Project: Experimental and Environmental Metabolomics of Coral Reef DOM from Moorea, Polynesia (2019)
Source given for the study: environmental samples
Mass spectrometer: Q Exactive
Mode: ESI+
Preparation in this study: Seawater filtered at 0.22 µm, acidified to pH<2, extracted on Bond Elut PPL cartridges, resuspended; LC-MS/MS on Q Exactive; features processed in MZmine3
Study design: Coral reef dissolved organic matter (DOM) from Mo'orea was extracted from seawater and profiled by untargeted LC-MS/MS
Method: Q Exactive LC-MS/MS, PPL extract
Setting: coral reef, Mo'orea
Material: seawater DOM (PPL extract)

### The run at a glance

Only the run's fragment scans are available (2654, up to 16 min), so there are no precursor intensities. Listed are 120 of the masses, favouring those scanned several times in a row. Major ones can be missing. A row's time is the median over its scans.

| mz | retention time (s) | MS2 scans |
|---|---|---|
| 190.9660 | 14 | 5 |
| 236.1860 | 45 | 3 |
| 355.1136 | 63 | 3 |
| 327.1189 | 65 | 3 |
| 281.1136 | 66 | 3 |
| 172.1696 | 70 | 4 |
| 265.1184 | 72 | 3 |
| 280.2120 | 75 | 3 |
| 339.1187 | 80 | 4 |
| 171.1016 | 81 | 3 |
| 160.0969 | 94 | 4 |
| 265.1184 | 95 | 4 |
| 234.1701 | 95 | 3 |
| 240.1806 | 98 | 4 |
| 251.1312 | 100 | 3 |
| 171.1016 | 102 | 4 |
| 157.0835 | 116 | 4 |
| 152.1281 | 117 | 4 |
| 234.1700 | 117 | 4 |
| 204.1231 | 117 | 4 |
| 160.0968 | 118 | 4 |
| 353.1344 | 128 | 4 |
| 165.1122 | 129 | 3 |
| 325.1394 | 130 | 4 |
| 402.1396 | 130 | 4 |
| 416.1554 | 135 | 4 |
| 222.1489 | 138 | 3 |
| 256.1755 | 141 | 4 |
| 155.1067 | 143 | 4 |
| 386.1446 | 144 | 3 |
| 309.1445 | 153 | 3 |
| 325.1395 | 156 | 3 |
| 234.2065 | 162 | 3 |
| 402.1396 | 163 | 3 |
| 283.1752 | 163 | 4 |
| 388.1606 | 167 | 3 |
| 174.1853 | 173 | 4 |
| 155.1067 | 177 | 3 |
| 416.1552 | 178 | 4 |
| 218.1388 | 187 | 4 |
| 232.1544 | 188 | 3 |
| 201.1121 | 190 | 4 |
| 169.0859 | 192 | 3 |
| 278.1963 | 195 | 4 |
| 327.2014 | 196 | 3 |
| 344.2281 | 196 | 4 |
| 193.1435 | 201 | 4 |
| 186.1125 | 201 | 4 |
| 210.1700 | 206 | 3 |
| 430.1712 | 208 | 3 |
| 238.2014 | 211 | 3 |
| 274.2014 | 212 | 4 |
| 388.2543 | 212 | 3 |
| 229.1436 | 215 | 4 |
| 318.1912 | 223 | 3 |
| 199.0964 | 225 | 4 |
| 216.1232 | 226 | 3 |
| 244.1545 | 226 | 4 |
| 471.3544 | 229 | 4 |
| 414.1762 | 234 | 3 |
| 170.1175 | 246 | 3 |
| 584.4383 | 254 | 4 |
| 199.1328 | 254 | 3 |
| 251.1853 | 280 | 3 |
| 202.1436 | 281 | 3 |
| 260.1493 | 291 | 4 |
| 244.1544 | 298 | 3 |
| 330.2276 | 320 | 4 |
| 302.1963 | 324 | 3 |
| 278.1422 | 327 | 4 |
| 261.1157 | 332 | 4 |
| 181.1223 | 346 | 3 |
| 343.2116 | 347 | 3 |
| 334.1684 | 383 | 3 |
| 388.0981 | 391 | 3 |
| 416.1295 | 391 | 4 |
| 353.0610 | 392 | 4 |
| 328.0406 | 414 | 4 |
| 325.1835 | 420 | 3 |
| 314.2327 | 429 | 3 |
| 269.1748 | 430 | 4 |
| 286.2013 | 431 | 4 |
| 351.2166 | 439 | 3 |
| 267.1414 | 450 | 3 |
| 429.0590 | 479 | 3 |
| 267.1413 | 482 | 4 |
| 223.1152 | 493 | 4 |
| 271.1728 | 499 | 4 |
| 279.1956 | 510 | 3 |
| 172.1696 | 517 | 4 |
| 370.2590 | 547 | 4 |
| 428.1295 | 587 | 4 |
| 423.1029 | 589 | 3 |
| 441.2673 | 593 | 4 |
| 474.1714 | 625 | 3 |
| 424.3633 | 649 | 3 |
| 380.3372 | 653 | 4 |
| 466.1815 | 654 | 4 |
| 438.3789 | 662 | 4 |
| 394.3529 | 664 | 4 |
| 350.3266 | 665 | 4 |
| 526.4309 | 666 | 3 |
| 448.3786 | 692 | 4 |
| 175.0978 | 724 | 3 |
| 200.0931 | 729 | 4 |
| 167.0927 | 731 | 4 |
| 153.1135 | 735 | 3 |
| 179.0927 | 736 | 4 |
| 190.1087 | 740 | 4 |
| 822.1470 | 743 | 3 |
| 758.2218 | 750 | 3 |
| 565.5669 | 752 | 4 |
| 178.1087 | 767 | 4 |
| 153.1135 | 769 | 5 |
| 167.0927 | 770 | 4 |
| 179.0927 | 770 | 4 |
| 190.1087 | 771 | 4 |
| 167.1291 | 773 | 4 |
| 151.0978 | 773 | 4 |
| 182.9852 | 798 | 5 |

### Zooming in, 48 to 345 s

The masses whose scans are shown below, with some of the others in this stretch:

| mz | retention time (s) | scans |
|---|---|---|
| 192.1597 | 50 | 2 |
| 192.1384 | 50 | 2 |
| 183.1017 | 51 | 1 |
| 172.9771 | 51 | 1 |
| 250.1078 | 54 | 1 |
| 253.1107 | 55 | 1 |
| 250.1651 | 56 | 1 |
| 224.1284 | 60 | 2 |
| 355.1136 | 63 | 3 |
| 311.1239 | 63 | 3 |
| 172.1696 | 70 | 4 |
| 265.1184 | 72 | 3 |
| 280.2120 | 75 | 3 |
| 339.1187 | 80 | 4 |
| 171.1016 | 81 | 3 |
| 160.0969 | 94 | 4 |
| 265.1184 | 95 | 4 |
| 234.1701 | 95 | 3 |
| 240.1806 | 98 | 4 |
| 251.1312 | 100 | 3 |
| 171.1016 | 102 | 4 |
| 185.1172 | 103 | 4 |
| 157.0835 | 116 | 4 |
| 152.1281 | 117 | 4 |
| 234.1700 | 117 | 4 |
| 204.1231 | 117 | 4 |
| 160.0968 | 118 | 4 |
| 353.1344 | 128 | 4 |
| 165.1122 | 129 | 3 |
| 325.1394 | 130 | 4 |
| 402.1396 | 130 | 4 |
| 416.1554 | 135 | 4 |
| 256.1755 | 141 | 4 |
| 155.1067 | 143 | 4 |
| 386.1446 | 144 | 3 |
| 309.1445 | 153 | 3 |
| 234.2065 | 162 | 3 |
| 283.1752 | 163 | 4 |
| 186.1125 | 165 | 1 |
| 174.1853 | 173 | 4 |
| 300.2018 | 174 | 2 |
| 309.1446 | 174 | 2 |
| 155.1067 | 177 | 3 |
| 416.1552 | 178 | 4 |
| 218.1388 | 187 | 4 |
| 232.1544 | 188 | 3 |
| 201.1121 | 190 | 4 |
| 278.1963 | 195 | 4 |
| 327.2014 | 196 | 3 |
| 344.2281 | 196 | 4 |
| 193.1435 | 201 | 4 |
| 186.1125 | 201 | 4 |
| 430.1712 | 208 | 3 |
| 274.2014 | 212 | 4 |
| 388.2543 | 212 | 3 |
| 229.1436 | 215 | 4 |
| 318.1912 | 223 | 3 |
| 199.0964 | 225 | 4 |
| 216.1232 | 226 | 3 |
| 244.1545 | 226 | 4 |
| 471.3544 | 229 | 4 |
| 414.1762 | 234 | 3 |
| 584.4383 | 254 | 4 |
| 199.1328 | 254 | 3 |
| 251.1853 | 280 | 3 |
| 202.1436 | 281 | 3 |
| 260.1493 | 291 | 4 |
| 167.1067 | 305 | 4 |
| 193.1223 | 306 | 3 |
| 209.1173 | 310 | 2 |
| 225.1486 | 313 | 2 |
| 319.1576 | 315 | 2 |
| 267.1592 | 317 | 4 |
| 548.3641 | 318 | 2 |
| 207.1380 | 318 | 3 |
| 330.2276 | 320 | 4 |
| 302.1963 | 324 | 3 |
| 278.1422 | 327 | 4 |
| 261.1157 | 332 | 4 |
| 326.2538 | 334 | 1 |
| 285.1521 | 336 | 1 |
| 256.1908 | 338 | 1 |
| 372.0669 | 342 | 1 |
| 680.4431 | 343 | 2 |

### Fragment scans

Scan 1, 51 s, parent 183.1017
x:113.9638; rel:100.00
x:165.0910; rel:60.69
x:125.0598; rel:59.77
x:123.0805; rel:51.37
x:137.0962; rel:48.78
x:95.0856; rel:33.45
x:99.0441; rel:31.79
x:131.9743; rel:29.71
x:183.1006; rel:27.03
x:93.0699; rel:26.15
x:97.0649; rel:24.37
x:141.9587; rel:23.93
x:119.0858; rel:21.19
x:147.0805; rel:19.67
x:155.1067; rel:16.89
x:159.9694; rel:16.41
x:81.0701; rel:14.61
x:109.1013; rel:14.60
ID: Likely formula C10H14O3 ([M+H]+, ion C10H15O3+). (p = 0.83).
Fragment ions:
- 81.0701 C6H9+ (loss of C4H6O3)
- 93.0699 C7H9+ (loss of C3H6O3)
- 95.0856 C7H11+ (loss of C3H4O3)
- 97.0649 C6H9O+ (loss of C4H6O2)
- 99.0441 C5H7O2+ (loss of C5H8O)
- 109.1013 C8H13+ (loss of C2H2O3)
- 119.0858 C9H11+ (loss of CH2O2 + H2O)
- 125.0598 C7H9O2+ (loss of C3H6O)
- 137.0962 C9H13O+ (loss of CH2O2)
- 147.0805 C10H11O+ (loss of 2 H2O)
- 155.1067 C9H15O2+ (loss of CO)
- 165.0910 C10H13O2+ (loss of H2O)
- 183.1006 C10H15O3+ precursor

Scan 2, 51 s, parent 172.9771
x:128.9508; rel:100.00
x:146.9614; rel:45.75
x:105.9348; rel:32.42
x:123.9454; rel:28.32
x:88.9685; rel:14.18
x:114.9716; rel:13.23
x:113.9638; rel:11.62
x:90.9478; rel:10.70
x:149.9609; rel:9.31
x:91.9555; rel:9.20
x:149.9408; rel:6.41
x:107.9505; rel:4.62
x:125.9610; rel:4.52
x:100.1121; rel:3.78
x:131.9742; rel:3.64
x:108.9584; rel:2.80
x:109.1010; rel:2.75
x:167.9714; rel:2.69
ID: Reads as inorganic or metal-containing ion. (p = 0.80)

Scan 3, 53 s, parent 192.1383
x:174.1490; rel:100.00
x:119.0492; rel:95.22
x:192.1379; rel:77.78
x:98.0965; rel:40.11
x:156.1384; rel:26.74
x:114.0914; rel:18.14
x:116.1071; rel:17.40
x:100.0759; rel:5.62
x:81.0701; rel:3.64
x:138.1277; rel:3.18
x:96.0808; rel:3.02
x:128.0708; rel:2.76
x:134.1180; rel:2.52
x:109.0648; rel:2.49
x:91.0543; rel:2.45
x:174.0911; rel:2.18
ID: Ion formula C12H18NO+; adduct and structure open. (p = 0.99).
Fragment ions:
- 98.0965 C6H12N+ (loss of C6H6O)
- 100.0759 C5H10NO+ (loss of C7H8)
- 114.0914 C6H12NO+ (loss of C6H6)
- 116.1071 C6H14NO+ (loss of C6H4)
- 119.0492 C8H7O+ (loss of C4H11N)
- 192.1379 C12H18NO+ precursor

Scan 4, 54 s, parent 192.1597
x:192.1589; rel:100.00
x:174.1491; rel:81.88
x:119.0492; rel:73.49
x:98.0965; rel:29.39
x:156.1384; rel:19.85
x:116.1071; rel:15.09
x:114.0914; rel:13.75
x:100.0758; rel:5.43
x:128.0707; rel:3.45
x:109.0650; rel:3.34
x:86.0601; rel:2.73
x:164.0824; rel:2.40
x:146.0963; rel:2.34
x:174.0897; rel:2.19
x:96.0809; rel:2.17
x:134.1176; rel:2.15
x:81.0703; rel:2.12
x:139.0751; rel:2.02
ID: Likely Triisopropanolamine, CC(O)CN(CC(C)O)CC(C)O (C9H21NO3, [M+H]+). (p = 0.71). Class: Organonitrogen compounds.
Candidates for C9H21NO3 [M+H]+, with the chance of each:
- Triisopropanolamine, CC(O)CN(CC(C)O)CC(C)O 71%
- other 29%
Fragment ions:
- 98.0965 C6H12N+
- 100.0758 C5H10NO+
- 114.0914 C6H12NO+
- 116.1071 C6H14NO+ (loss of C3H8O2)
- 156.1384 C9H18NO+ (loss of 2 H2O)
- 174.1491 C9H20NO2+ (loss of H2O)
- 192.1589 C9H22NO3+ precursor

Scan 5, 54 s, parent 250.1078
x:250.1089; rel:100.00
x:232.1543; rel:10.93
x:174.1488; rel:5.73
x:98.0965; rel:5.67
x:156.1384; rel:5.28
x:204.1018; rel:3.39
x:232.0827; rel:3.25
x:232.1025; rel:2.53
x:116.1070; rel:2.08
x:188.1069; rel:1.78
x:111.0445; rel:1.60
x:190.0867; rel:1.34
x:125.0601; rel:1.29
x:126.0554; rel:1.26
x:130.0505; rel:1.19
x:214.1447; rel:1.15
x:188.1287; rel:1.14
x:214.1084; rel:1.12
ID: Ion formula C13H16NO4+; adduct and structure open. A better scan would help confirm this.

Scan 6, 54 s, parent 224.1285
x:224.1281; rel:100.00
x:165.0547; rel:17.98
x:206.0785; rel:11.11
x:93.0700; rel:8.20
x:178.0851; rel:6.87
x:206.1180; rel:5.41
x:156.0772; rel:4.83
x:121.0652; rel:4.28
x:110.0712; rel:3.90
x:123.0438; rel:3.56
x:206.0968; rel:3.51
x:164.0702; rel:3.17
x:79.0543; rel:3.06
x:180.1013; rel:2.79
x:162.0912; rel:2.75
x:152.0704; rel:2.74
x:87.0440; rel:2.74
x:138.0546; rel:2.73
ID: Ion formula probably C12H18NO3+. (p = 0.85).
Candidates for C12H17NO3 [M+H]+, with the chance of each:
- Bucetin, CCOc1ccc(NC(=O)CC(C)O)cc1 10%
- 3-(4-hydroxyphenyl)-2-(propylamino)propanoic acid, CCCNC(Cc1ccc(O)cc1)C(=O)O 5%
- other 85%
Fragment ions:
- 79.0543 C6H7+ (loss of C6H11NO3)
- 87.0440 C4H7O2+ (loss of C8H11NO)
- 93.0700 C7H9+ (loss of C5H9NO3)
- 121.0652 C8H9O+ (loss of C4H9NO2)
- 123.0438 C7H7O2+ (loss of C5H11NO)
- 138.0546 C7H8NO2+ (loss of C5H10O)
- 152.0704 C8H10NO2+ (loss of C4H8O)
- 162.0912 C10H12NO+ (loss of C2H6O2)
- 164.0702 C9H10NO2+ (loss of C3H8O)
- 165.0547 C9H9O3+ (loss of C3H9N)
- 180.1013 C10H14NO2+ (loss of C2H4O)
- 206.1180 C12H16NO2+ (loss of H2O)
- 224.1281 C12H18NO3+ precursor

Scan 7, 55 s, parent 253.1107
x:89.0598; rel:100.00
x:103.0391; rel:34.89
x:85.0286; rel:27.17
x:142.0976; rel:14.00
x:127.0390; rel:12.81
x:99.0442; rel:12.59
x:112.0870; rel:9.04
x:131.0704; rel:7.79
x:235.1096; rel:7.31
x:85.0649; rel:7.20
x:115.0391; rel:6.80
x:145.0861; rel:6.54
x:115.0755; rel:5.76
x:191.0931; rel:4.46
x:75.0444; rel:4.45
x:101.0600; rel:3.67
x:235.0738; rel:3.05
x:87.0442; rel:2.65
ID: Candidate ion formulas, none certain: C10H21O5S+, score 0.13. Low-mass fragments fit 145.0861 C7H13O3+, 142.0976 C6H12N3O+, 131.0704 C6H11O3+, 115.0755 C6H11O2+, 112.0870 C5H10N3+, 103.0391 C4H7O3+, 89.0598 C4H9O2+, 85.0649 C5H9O+.

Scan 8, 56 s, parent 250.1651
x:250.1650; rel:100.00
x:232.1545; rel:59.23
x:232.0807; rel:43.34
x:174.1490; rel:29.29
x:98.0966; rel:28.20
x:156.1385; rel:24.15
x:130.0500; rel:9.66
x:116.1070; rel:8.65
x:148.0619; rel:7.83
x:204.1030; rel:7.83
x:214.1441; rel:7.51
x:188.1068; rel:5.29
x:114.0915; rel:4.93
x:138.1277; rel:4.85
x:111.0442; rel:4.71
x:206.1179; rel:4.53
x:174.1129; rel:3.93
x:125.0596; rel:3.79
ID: Likely formula C11H23NO5 ([M+H]+, ion C11H24NO5+). (p = 0.85).
Fragment ions:
- 98.0966 C6H12N+ (loss of C5H12O5)
- 111.0442 C6H7O2+
- 114.0915 C6H12NO+ (loss of C5H12O4)
- 116.1070 C6H14NO+ (loss of C5H10O4)
- 125.0596 C7H9O2+
- 130.0500 C5H8NO3+
- 138.1277 C9H16N+
- 156.1385 C9H18NO+ (loss of C2H6O4)
- 174.1129 C8H16NO3+ (loss of C3H8O2)
- 174.1490 C9H20NO2+ (loss of C2H4O3)
- 214.1441 C11H20NO3+ (loss of 2 H2O)
- 232.1545 C11H22NO4+ (loss of H2O)
- 250.1650 C11H24NO5+ precursor

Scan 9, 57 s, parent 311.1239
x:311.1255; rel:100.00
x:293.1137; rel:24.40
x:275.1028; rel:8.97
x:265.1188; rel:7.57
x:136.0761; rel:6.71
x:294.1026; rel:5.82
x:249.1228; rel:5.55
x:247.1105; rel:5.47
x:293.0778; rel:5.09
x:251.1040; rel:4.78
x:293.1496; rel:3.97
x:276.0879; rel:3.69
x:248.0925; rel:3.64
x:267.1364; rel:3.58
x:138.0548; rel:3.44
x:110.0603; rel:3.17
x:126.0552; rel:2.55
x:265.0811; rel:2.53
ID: Likely formula C14H18N2O6 ([M+H]+, ion C14H19N2O6+). (p = 0.83).
Fragment ions:
- 110.0603 C6H8NO+
- 126.0552 C6H8NO2+ (loss of C8H11NO4)
- 136.0761 C8H10NO+ (loss of C6H9NO5)
- 138.0548 C7H8NO2+ (loss of C7H11NO4)
- 248.0925 C13H14NO4+ (loss of CH5NO2)
- 249.1228 C13H17N2O3+ (loss of CH2O3)
- 265.0811 C12H13N2O5+ (loss of C2H6O)
- 265.1188 C13H17N2O4+ (loss of CH2O2)
- 275.1028 C14H15N2O4+ (loss of 2 H2O)
- 293.1137 C14H17N2O5+ (loss of H2O)
- 311.1255 C14H19N2O6+ precursor

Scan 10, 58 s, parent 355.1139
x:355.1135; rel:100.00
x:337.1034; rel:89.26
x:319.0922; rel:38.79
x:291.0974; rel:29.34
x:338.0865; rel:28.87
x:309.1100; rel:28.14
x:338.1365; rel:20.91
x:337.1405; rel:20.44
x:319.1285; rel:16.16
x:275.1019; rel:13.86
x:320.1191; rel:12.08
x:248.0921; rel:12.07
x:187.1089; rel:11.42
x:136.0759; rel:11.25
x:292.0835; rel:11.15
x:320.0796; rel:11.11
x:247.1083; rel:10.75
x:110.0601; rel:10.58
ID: Likely formula C15H18N2O8 ([M+H]+, ion C15H19N2O8+). (p = 0.85).
Fragment ions:
- 110.0601 C6H8NO+
- 136.0759 C8H10NO+
- 247.1083 C13H15N2O3+ (loss of C2H4O5)
- 248.0921 C13H14NO4+ (loss of C2H5NO4)
- 275.1019 C14H15N2O4+ (loss of CH4O4)
- 291.0974 C14H15N2O5+ (loss of CH2O2 + H2O)
- 319.0922 C15H15N2O6+ (loss of 2 H2O)
- 337.1034 C15H17N2O7+ (loss of H2O)
- 338.0865 C15H16NO8+ (loss of NH3)
- 355.1135 C15H19N2O8+ precursor

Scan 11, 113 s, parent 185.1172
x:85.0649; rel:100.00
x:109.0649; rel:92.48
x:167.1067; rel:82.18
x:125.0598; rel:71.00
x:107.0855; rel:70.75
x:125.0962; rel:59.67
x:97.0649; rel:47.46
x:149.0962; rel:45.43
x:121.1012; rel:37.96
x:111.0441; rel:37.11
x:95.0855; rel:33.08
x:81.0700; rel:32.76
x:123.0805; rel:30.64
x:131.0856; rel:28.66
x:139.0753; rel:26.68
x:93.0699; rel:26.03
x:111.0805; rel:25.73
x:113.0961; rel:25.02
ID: Likely formula C10H16O3 ([M+H]+, ion C10H17O3+). (p = 0.88).
Candidates for C10H16O3 [M+H]+, with the chance of each:
- 3-isopropenyl-6-oxoheptanoic acid, C=C(C)C(CCC(C)=O)CC(=O)O 14%
- other 86%
Fragment ions:
- 81.0700 C6H9+ (loss of C4H8O3)
- 85.0649 C5H9O+ (loss of C5H8O2)
- 93.0699 C7H9+ (loss of C3H8O3)
- 95.0855 C7H11+ (loss of C3H6O3)
- 97.0649 C6H9O+ (loss of C4H8O2)
- 107.0855 C8H11+ (loss of C2H6O3)
- 109.0649 C7H9O+ (loss of C3H8O2)
- 111.0441 C6H7O2+ (loss of C4H10O)
- 111.0805 C7H11O+ (loss of C3H6O2)
- 113.0961 C7H13O+ (loss of C3H4O2)
- 125.0598 C7H9O2+ (loss of C3H8O)
- 125.0962 C8H13O+ (loss of C2H4O2)
- 131.0856 C10H11+ (loss of 3 H2O)
- 139.0753 C8H11O2+ (loss of C2H6O)
- 167.1067 C10H15O2+ (loss of H2O)

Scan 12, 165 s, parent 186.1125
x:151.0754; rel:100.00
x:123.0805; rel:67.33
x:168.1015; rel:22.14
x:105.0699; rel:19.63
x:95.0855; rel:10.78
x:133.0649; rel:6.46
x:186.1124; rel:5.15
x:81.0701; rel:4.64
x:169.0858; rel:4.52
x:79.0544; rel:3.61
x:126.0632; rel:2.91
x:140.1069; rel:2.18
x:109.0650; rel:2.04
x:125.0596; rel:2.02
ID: Ion formula C9H16NO3+; adduct and structure open. A better scan would help confirm this. (p = 0.98).
Fragment ions:
- 81.0701 C6H9+ (loss of C3H7NO3)
- 95.0855 C7H11+ (loss of C2H5NO3)
- 105.0699 C8H9+
- 133.0649 C9H9O+ (loss of 2 H2O + NH3)
- 151.0754 C9H11O2+ (loss of H2O + NH3)
- 168.1015 C9H14NO2+ (loss of H2O)
- 169.0858 C9H13O3+ (loss of NH3)
- 186.1124 C9H16NO3+ precursor

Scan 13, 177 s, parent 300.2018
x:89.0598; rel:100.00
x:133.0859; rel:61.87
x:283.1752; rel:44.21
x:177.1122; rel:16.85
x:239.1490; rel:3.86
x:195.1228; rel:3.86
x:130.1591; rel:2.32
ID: [M+NH4]+ of C12H26O7: Hexaethylene glycol, OCCOCCOCCOCCOCCOCCO. (p = 0.95).
Candidates for C12H26O7 [M+NH4]+, with the chance of each:
- Hexaethylene glycol, OCCOCCOCCOCCOCCOCCO 95%
- other 5%
Fragment ions:
- 89.0598 C4H9O2+ (*CCOCCO)
- 283.1752 C12H27O7+ (loss of NH3)

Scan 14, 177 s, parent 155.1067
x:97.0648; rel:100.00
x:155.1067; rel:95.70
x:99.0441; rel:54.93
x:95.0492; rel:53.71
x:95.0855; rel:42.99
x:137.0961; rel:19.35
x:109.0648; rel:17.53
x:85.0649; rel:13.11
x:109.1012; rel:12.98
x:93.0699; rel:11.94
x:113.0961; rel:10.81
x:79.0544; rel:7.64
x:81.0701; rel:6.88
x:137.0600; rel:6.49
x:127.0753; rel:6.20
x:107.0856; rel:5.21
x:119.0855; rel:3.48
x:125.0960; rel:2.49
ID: Ion formula C9H15O2+; adduct and structure open. May be an in-source fragment. (p = 1.00).
Fragment ions:
- 79.0544 C6H7+ (loss of C3H8O2)
- 81.0701 C6H9+ (loss of C3H6O2)
- 85.0649 C5H9O+ (loss of C4H6O)
- 93.0699 C7H9+ (loss of C2H6O2)
- 95.0492 C6H7O+ (loss of C3H8O)
- 95.0855 C7H11+ (loss of C2H4O2)
- 97.0648 C6H9O+ (loss of C3H6O)
- 99.0441 C5H7O2+ (loss of C4H8)
- 107.0856 C8H11+ (loss of CH4O2)
- 109.0648 C7H9O+ (loss of C2H6O)
- 109.1012 C8H13+ (loss of CH2O2)
- 113.0961 C7H13O+ (loss of C2H2O)
- 127.0753 C7H11O2+ (loss of C2H4)
- 137.0961 C9H13O+ (loss of H2O)
- 155.1067 C9H15O2+ precursor

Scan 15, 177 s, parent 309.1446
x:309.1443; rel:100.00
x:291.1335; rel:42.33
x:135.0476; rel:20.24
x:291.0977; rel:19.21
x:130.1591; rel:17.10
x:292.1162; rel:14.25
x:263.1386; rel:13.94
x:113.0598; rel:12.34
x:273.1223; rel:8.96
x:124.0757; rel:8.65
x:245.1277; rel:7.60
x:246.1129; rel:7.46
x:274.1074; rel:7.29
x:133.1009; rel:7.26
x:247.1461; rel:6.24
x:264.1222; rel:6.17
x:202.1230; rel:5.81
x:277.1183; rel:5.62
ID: Ion formula C15H21N2O5+; adduct and structure open. (p = 0.97).
Fragment ions:
- 113.0598 C6H9O2+ (loss of C9H12N2O3)
- 124.0757 C7H10NO+ (loss of C8H11NO4)
- 202.1230 C13H16NO+ (loss of C2H5NO4)
- 245.1277 C14H17N2O2+ (loss of CH2O2 + H2O)
- 246.1129 C14H16NO3+ (loss of CH5NO2)
- 263.1386 C14H19N2O3+ (loss of CH2O2)
- 274.1074 C15H16NO4+ (loss of H2O + NH3)
- 277.1183 C14H17N2O4+ (loss of CH4O)
- 291.1335 C15H19N2O4+ (loss of H2O)
- 309.1443 C15H21N2O5+ precursor

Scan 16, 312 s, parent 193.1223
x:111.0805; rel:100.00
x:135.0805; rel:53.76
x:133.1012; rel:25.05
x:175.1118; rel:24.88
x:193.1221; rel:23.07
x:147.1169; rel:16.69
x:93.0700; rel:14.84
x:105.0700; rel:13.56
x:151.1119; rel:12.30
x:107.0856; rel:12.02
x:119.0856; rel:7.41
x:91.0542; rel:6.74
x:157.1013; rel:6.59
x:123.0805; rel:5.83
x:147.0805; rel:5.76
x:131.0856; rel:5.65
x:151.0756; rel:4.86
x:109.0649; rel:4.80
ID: Ion formula C12H17O2+; adduct and structure open. (p = 1.00).
Fragment ions:
- 91.0542 C7H7+ (loss of C5H10O2)
- 93.0700 C7H9+ (loss of C5H8O2)
- 105.0700 C8H9+ (loss of C4H8O2)
- 107.0856 C8H11+ (loss of C4H6O2)
- 109.0649 C7H9O+ (loss of C5H8O)
- 111.0805 C7H11O+ (loss of C5H6O)
- 119.0856 C9H11+ (loss of C3H6O2)
- 131.0856 C10H11+ (loss of C2H6O2)
- 135.0805 C9H11O+ (loss of C3H6O)
- 147.0805 C10H11O+ (loss of C2H6O)
- 147.1169 C11H15+ (loss of CH2O2)
- 151.0756 C9H11O2+ (loss of C3H6)
- 151.1119 C10H15O+ (loss of C2H2O)
- 157.1013 C12H13+ (loss of 2 H2O)
- 175.1118 C12H15O+ (loss of H2O)
- 193.1221 C12H17O2+ precursor

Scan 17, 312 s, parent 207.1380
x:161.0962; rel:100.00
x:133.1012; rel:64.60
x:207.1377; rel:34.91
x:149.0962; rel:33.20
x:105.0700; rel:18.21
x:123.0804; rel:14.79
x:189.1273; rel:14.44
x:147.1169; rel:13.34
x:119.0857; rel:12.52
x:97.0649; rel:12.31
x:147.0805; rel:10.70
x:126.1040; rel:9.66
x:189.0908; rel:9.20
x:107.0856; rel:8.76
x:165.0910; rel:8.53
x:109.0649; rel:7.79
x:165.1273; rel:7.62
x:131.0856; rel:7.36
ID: Ion formula C13H19O2+; adduct and structure open. (p = 1.00).
Fragment ions:
- 97.0649 C6H9O+ (loss of C7H10O)
- 105.0700 C8H9+ (loss of C5H10O2)
- 107.0856 C8H11+ (loss of C5H8O2)
- 109.0649 C7H9O+ (loss of C6H10O)
- 119.0857 C9H11+ (loss of C4H8O2)
- 131.0856 C10H11+ (loss of C3H8O2)
- 147.0805 C10H11O+ (loss of C3H8O)
- 147.1169 C11H15+ (loss of C2H4O2)
- 161.0962 C11H13O+ (loss of C2H6O)
- 165.0910 C10H13O2+ (loss of C3H6)
- 165.1273 C11H17O+ (loss of C2H2O)
- 189.1273 C13H17O+ (loss of H2O)
- 207.1377 C13H19O2+ precursor

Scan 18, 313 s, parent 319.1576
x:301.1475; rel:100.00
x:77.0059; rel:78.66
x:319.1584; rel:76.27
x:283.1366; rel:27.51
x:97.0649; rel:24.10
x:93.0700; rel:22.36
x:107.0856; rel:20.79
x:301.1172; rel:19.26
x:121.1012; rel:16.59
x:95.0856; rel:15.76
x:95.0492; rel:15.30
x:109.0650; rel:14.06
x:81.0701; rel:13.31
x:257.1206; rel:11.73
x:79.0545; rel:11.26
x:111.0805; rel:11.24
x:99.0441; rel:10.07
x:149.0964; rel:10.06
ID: Ion formula probably C15H27O5S+. Another ion of the same compound would help confirm this. (p = 0.83).
Fragment ions:
- 77.0059 C2H5OS+
- 79.0545 C6H7+
- 81.0701 C6H9+
- 93.0700 C7H9+
- 95.0492 C6H7O+
- 95.0856 C7H11+
- 97.0649 C6H9O+
- 99.0441 C5H7O2+
- 107.0856 C8H11+
- 109.0650 C7H9O+
- 111.0805 C7H11O+
- 257.1206 C13H21O3S+ (loss of C2H6O2)
- 283.1366 C15H23O3S+ (loss of 2 H2O)
- 301.1475 C15H25O4S+ (loss of H2O)
- 319.1584 C15H27O5S+ precursor

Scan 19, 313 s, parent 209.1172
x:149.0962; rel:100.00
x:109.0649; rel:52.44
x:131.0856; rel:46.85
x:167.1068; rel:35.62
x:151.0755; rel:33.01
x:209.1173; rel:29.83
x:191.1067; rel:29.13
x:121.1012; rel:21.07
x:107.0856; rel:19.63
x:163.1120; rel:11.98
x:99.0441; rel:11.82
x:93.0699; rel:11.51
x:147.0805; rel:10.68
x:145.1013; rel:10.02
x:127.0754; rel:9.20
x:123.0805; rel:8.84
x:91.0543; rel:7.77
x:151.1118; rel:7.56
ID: Ion formula C12H17O3+; adduct and structure open. (p = 1.00).
Fragment ions:
- 91.0543 C7H7+ (loss of C5H10O3)
- 93.0699 C7H9+ (loss of C5H8O3)
- 99.0441 C5H7O2+ (loss of C7H10O)
- 107.0856 C8H11+ (loss of C4H6O3)
- 109.0649 C7H9O+ (loss of C5H8O2)
- 127.0754 C7H11O2+ (loss of C5H6O)
- 131.0856 C10H11+ (loss of C2H6O3)
- 145.1013 C11H13+ (loss of CH2O2 + H2O)
- 147.0805 C10H11O+ (loss of C2H6O2)
- 151.0755 C9H11O2+ (loss of C3H6O)
- 151.1118 C10H15O+ (loss of C2H2O2)
- 163.1120 C11H15O+ (loss of CH2O2)
- 167.1068 C10H15O2+ (loss of C2H2O)
- 191.1067 C12H15O2+ (loss of H2O)
- 209.1173 C12H17O3+ precursor

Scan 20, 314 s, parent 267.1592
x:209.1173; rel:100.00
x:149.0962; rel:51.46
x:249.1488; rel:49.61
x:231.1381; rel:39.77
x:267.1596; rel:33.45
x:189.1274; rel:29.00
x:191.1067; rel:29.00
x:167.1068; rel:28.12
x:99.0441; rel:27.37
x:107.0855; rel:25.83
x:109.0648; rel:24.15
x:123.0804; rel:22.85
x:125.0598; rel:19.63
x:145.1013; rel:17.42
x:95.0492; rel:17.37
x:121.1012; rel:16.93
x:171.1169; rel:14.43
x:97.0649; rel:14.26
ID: Ion formula C15H23O4+; adduct and structure open. (p = 1.00).
Fragment ions:
- 95.0492 C6H7O+ (loss of C9H16O3)
- 97.0649 C6H9O+ (loss of C9H14O3)
- 99.0441 C5H7O2+ (loss of C10H16O2)
- 107.0855 C8H11+ (loss of C7H12O4)
- 109.0648 C7H9O+ (loss of C8H14O3)
- 125.0598 C7H9O2+ (loss of C8H14O2)
- 145.1013 C11H13+ (loss of C4H10O4)
- 167.1068 C10H15O2+ (loss of C5H8O2)
- 171.1169 C13H15+
- 189.1274 C13H17O+ (loss of C2H6O3)
- 191.1067 C12H15O2+ (loss of C3H8O2)
- 209.1173 C12H17O3+ (loss of C3H6O)
- 231.1381 C15H19O2+ (loss of 2 H2O)
- 249.1488 C15H21O3+ (loss of H2O)
- 267.1596 C15H23O4+ precursor

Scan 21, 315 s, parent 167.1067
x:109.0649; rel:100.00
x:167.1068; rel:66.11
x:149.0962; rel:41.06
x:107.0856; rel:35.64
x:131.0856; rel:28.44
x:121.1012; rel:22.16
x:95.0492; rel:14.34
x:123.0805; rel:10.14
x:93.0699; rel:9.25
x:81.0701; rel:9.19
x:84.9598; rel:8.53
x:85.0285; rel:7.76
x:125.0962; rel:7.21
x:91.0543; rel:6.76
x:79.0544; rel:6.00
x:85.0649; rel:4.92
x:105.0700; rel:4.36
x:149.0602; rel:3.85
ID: Ion formula C10H15O2+; adduct and structure open. (p = 1.00).
Fragment ions:
- 79.0544 C6H7+ (loss of C4H8O2)
- 81.0701 C6H9+ (loss of C4H6O2)
- 85.0285 C4H5O2+ (loss of C6H10)
- 85.0649 C5H9O+ (loss of C5H6O)
- 91.0543 C7H7+ (loss of C3H8O2)
- 93.0699 C7H9+ (loss of C3H6O2)
- 95.0492 C6H7O+ (loss of C4H8O)
- 105.0700 C8H9+ (loss of C2H6O2)
- 107.0856 C8H11+ (loss of C2H4O2)
- 109.0649 C7H9O+ (loss of C3H6O)
- 125.0962 C8H13O+ (loss of C2H2O)
- 131.0856 C10H11+ (loss of 2 H2O)
- 167.1068 C10H15O2+ precursor

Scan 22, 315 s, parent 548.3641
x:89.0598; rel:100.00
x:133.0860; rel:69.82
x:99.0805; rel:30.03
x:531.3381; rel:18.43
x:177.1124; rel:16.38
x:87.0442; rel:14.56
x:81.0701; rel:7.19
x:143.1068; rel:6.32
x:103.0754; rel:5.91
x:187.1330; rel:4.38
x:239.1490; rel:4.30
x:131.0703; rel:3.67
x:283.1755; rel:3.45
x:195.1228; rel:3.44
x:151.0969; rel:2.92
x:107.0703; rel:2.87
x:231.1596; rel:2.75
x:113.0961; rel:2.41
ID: Likely formula C24H50O12 ([M+NH4]+, ion C24H54NO12+). (p = 0.99).
Fragment ions:
- 81.0701 C6H9+
- 87.0442 C4H7O2+
- 89.0598 C4H9O2+
- 99.0805 C6H11O+
- 103.0754 C5H11O2+
- 143.1068 C8H15O2+
- 177.1124 C8H17O4+
- 187.1330 C10H19O3+
- 239.1490 C10H23O6+
- 531.3381 C24H51O12+ (loss of NH3)

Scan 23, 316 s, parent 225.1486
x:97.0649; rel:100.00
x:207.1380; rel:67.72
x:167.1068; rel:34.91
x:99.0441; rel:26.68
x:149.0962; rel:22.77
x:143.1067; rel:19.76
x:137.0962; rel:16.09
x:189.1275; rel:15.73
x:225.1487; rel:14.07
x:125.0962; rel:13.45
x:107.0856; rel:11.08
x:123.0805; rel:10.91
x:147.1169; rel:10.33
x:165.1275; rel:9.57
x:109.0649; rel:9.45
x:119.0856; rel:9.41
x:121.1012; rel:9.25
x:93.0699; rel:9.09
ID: Likely formula C13H20O3 ([M+H]+, ion C13H21O3+). (p = 0.88).
Fragment ions:
- 93.0699 C7H9+ (loss of C6H12O3)
- 97.0649 C6H9O+ (loss of C7H12O2)
- 99.0441 C5H7O2+ (loss of C8H14O)
- 107.0856 C8H11+ (loss of C5H10O3)
- 109.0649 C7H9O+ (loss of C6H12O2)
- 119.0856 C9H11+ (loss of C4H10O3)
- 125.0962 C8H13O+ (loss of C5H8O2)
- 137.0962 C9H13O+ (loss of C4H8O2)
- 143.1067 C8H15O2+ (loss of C5H6O)
- 147.1169 C11H15+ (loss of C2H6O3)
- 165.1275 C11H17O+ (loss of C2H4O2)
- 167.1068 C10H15O2+ (loss of C3H6O)
- 189.1275 C13H17O+ (loss of 2 H2O)
- 207.1380 C13H19O2+ (loss of H2O)
- 225.1487 C13H21O3+ precursor

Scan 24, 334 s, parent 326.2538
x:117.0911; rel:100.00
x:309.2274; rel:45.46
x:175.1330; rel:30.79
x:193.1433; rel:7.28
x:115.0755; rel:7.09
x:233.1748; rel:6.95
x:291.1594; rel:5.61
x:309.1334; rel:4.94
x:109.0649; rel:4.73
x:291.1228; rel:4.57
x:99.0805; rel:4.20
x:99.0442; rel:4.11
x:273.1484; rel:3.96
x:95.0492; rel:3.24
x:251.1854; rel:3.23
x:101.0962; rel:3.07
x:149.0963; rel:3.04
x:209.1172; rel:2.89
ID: Tentatively PPG (5), CC(O)COC(C)COC(C)COC(C)COC(C)CO or a related isomer (C15H32O6, [M+NH4]+). (p = 0.55).
Candidates for C15H32O6 [M+NH4]+, with the chance of each:
- PPG (5), CC(O)COC(C)COC(C)COC(C)COC(C)CO 32%
- OCCCOCCCOCCCOCCCOCCCO 22%
- CC(O)COCC(C)OCC(C)OCC(C)OCC(C)O (in silico) 6%
- CC(O)COC(C)COCC(C)OCC(C)OCC(C)O 4%
- CC(O)COCC(C)OC(C)COCC(C)OC(C)CO 3%
- other 33%
Fragment ions:
- 99.0442 C5H7O2+
- 99.0805 C6H11O+
- 109.0649 C7H9O+
- 115.0755 C6H11O2+
- 117.0911 C6H13O2+
- 175.1330 C9H19O3+
- 193.1433 C9H21O4+ (loss of C6H15NO2)
- 233.1748 C12H25O4+
- 309.2274 C15H33O6+ (loss of NH3)

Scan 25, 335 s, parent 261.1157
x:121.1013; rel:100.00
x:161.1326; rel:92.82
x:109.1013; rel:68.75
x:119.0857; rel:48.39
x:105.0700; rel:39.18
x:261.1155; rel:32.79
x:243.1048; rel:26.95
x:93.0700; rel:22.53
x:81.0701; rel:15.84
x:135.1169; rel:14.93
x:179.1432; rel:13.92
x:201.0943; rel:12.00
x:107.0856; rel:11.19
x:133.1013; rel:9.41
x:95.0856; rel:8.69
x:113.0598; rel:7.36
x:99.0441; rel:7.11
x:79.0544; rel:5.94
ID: Likely formula C12H20O4S ([M+H]+, ion C12H21O4S+). (p = 0.73).
Fragment ions:
- 79.0544 C6H7+ (loss of C6H14O4S)
- 81.0701 C6H9+ (loss of C6H12O4S)
- 93.0700 C7H9+ (loss of C5H12O4S)
- 95.0856 C7H11+ (loss of C5H10O4S)
- 99.0441 C5H7O2+ (loss of C7H14O2S)
- 105.0700 C8H9+
- 107.0856 C8H11+ (loss of C4H10O4S)
- 109.1013 C8H13+ (loss of C4H8O4S)
- 113.0598 C6H9O2+ (loss of C6H12O2S)
- 119.0857 C9H11+
- 135.1169 C10H15+ (loss of C2H6O4S)
- 161.1326 C12H17+
- 179.1432 C12H19O+ (loss of H2O3S)
- 201.0943 C10H17O2S+ (loss of C2H4O2)
- 243.1048 C12H19O3S+ (loss of H2O)
- 261.1155 C12H21O4S+ precursor

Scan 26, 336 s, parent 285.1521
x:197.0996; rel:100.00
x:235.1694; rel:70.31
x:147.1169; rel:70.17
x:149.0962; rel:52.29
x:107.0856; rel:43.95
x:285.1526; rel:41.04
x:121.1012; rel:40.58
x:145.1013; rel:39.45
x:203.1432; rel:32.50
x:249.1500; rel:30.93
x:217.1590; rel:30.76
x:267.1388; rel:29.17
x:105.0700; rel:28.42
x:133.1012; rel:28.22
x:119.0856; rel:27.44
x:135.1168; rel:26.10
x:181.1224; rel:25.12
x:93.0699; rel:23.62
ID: Ion formula probably C15H25O3S+. (p = 0.66).
Fragment ions:
- 93.0699 C7H9+ (loss of C8H16O3S)
- 105.0700 C8H9+ (loss of C7H16O3S)
- 107.0856 C8H11+ (loss of C7H14O3S)
- 119.0856 C9H11+ (loss of C6H14O3S)
- 135.1168 C10H15+ (loss of C5H10O3S)
- 145.1013 C11H13+
- 147.1169 C11H15+ (loss of C4H10O3S)
- 181.1224 C11H17O2+ (loss of C4H8OS)
- 197.0996 C11H17OS+ (loss of C4H8O2)
- 203.1432 C14H19O+
- 217.1590 C15H21O+
- 235.1694 C15H23O2+ (loss of H2OS)
- 285.1526 C15H25O3S+ precursor

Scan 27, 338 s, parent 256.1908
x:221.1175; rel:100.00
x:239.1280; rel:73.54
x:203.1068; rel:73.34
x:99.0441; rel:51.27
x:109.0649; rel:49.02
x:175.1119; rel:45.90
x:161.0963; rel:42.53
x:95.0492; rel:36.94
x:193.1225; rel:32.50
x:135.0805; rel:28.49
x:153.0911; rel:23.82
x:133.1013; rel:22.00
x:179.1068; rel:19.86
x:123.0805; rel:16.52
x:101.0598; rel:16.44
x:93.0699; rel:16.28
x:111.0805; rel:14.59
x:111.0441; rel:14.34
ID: Likely formula C14H22O3 ([M+NH4]+, ion C14H26NO3+). (p = 0.87).
Fragment ions:
- 93.0699 C7H9+ (loss of C7H17NO3)
- 95.0492 C6H7O+ (loss of C8H19NO2)
- 99.0441 C5H7O2+ (loss of C9H19NO)
- 101.0598 C5H9O2+ (loss of C9H17NO)
- 109.0649 C7H9O+ (loss of C7H17NO2)
- 111.0441 C6H7O2+ (loss of C8H19NO)
- 111.0805 C7H11O+ (loss of C7H15NO2)
- 135.0805 C9H11O+
- 153.0911 C9H13O2+ (loss of C5H13NO)
- 161.0963 C11H13O+
- 175.1119 C12H15O+
- 179.1068 C11H15O2+
- 193.1225 C12H17O2+

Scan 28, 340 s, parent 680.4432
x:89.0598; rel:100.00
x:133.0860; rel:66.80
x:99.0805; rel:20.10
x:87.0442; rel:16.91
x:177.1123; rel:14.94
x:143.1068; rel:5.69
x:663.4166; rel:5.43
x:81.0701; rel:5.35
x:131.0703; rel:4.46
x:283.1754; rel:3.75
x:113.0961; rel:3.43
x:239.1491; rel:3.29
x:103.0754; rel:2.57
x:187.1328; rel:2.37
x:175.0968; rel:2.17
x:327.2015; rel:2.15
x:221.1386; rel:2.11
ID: Likely formula C30H62O15 ([M+NH4]+, ion C30H66NO15+). (p = 0.86).
Candidates for C30H62O15 [M+NH4]+, with the chance of each:
- CCOCCOCCOCCOCCOCCOCCOCCOCCOCCOCCOCCOCCOCCOCCO 43%
- OCCOCCOCCOCCOCCOCCOCCCCOCCOCCOCCOCCOCCOCCOCCO 17%
- other 40%
Fragment ions:
- 81.0701 C6H9+
- 87.0442 C4H7O2+
- 89.0598 C4H9O2+
- 99.0805 C6H11O+
- 131.0703 C6H11O3+
- 143.1068 C8H15O2+
- 177.1123 C8H17O4+
- 663.4166 C30H63O15+ (loss of NH3)

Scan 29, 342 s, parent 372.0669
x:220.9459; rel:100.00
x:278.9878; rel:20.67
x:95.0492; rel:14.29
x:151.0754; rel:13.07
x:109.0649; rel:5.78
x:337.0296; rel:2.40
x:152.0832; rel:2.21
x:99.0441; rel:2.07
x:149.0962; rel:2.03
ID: Low-mass fragments fit 151.0754 C9H11O2+, 109.0649 C7H9O+, 95.0492 C6H7O+.

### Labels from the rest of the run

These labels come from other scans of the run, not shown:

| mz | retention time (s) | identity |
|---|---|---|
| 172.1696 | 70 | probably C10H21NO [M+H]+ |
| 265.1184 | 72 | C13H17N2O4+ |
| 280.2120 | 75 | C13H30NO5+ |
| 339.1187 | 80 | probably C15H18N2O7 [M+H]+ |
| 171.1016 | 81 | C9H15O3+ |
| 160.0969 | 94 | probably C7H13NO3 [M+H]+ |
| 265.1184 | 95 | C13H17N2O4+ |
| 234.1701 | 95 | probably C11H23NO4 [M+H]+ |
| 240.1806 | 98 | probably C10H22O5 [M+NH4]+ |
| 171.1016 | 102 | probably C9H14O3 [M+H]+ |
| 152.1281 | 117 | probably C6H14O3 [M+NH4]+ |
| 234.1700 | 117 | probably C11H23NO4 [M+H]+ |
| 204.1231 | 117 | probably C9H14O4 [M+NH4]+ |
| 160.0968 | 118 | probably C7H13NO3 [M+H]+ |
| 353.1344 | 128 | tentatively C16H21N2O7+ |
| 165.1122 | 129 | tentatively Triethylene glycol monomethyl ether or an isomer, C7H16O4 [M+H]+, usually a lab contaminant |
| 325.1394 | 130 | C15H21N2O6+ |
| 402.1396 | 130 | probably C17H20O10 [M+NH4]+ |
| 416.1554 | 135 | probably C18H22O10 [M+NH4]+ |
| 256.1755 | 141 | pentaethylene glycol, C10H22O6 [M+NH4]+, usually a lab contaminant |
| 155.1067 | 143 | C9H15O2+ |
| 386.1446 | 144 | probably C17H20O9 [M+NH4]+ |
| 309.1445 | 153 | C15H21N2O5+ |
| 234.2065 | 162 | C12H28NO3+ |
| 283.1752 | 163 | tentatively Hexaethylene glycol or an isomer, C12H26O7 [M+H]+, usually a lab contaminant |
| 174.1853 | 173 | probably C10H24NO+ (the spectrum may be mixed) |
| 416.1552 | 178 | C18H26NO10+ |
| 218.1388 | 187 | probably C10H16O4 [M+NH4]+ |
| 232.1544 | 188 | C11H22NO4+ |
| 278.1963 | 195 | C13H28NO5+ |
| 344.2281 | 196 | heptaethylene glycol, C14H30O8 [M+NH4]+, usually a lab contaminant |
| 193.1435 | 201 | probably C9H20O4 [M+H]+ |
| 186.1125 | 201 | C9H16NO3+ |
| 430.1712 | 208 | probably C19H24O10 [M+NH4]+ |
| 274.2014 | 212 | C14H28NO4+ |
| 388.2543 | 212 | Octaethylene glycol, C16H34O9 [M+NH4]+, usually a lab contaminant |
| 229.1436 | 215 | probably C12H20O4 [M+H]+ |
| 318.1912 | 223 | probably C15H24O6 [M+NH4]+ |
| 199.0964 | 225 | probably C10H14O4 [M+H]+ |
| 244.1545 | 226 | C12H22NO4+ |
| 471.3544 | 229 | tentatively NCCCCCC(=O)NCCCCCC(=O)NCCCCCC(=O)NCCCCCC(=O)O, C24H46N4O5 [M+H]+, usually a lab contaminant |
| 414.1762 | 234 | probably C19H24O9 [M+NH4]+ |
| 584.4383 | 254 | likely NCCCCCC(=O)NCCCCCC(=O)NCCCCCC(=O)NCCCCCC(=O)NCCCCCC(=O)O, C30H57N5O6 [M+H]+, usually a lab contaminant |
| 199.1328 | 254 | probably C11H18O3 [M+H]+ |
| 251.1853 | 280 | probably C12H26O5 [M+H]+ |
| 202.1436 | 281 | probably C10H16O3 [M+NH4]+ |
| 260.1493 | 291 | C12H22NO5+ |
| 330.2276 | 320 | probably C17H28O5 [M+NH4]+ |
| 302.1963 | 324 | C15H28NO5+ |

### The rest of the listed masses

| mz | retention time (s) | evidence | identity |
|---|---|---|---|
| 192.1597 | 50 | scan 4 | likely Triisopropanolamine, C9H21NO3 [M+H]+, usually a lab contaminant |
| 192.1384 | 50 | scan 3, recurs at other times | C12H18NO+ (perhaps background, or a peak's tail) |
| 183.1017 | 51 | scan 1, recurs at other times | probably C10H14O3 [M+H]+ (perhaps background, or a peak's tail) |
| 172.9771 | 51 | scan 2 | probably an inorganic or metal-containing ion |
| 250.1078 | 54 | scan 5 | probably C13H16NO4+ |
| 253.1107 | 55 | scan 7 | not assigned |
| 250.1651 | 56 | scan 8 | probably C11H23NO5 [M+H]+ |
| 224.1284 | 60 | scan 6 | tentatively C12H18NO3+ |
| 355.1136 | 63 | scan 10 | probably C15H18N2O8 [M+H]+ |
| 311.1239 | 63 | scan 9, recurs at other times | probably C14H18N2O6 [M+H]+ (perhaps background, or a peak's tail) |
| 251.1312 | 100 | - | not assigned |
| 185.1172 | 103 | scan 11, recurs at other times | probably C10H16O3 [M+H]+ (perhaps background, or a peak's tail) |
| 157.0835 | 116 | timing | probably [M+Na]+ of the molecule that gives 152.1281 (C6H14O3) |
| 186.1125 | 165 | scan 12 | probably C9H16NO3+ |
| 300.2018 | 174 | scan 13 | Hexaethylene glycol, C12H26O7 [M+NH4]+, usually a lab contaminant |
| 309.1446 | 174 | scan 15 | C15H21N2O5+ |
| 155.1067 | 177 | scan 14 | C9H15O2+ |
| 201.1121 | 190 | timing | probably [M+H]+ of the molecule that gives 218.1388 (C10H16O4) |
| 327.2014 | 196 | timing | probably [M+H]+ of the molecule that gives 344.2281 (heptaethylene glycol), usually a lab contaminant |
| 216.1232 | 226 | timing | probably [M+NH4]+ of the molecule that gives 199.0964 (C10H14O4) |
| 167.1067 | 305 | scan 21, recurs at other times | C10H15O2+ (perhaps background, or a peak's tail) |
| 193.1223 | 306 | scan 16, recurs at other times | C12H17O2+ (perhaps background, or a peak's tail) |
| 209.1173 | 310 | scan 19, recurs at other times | C12H17O3+ (perhaps background, or a peak's tail) |
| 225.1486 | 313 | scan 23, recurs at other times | probably C13H20O3 [M+H]+ (perhaps background, or a peak's tail) |
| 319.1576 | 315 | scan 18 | tentatively C15H27O5S+ |
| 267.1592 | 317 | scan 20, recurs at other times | C15H23O4+ (perhaps background, or a peak's tail) |
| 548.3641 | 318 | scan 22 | probably C24H50O12 [M+NH4]+, in a PEG-type series, so probably a contaminant |
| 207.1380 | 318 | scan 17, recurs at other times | C13H19O2+ (perhaps background, or a peak's tail) |
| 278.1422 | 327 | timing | probably [M+NH4]+ of the molecule that gives 261.1157 (C12H20O4S) |
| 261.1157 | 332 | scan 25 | probably C12H20O4S [M+H]+ |
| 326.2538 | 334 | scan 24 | tentatively PPG (5) or an isomer, C15H32O6 [M+NH4]+, usually a lab contaminant |
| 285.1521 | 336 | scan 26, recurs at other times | tentatively C15H25O3S+ (perhaps background, or a peak's tail) |
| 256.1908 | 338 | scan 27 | probably C14H22O3 [M+NH4]+ |
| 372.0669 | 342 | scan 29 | not assigned |
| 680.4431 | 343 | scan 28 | probably C30H62O15 [M+NH4]+, in a PEG-type series, so probably a contaminant |

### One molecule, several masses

- At 117 s, 2 masses probably come from one molecule, C6H14O3: 152.1281 [M+NH4]+ and 157.0835 [M+Na]+.
- At 187 s, 2 masses probably come from one molecule, C10H16O4: 218.1388 [M+NH4]+ and 201.1121 [M+H]+.
- At 196 s, 2 masses probably come from one molecule, heptaethylene glycol (C14H30O8), usually a lab contaminant: 344.2281 [M+NH4]+ and 327.2014 [M+H]+.
- At 225 s, 2 masses probably come from one molecule, C10H14O4: 199.0964 [M+H]+ and 216.1232 [M+NH4]+.
- At 332 s, 2 masses probably come from one molecule, C12H20O4S: 261.1157 [M+H]+ and 278.1422 [M+NH4]+.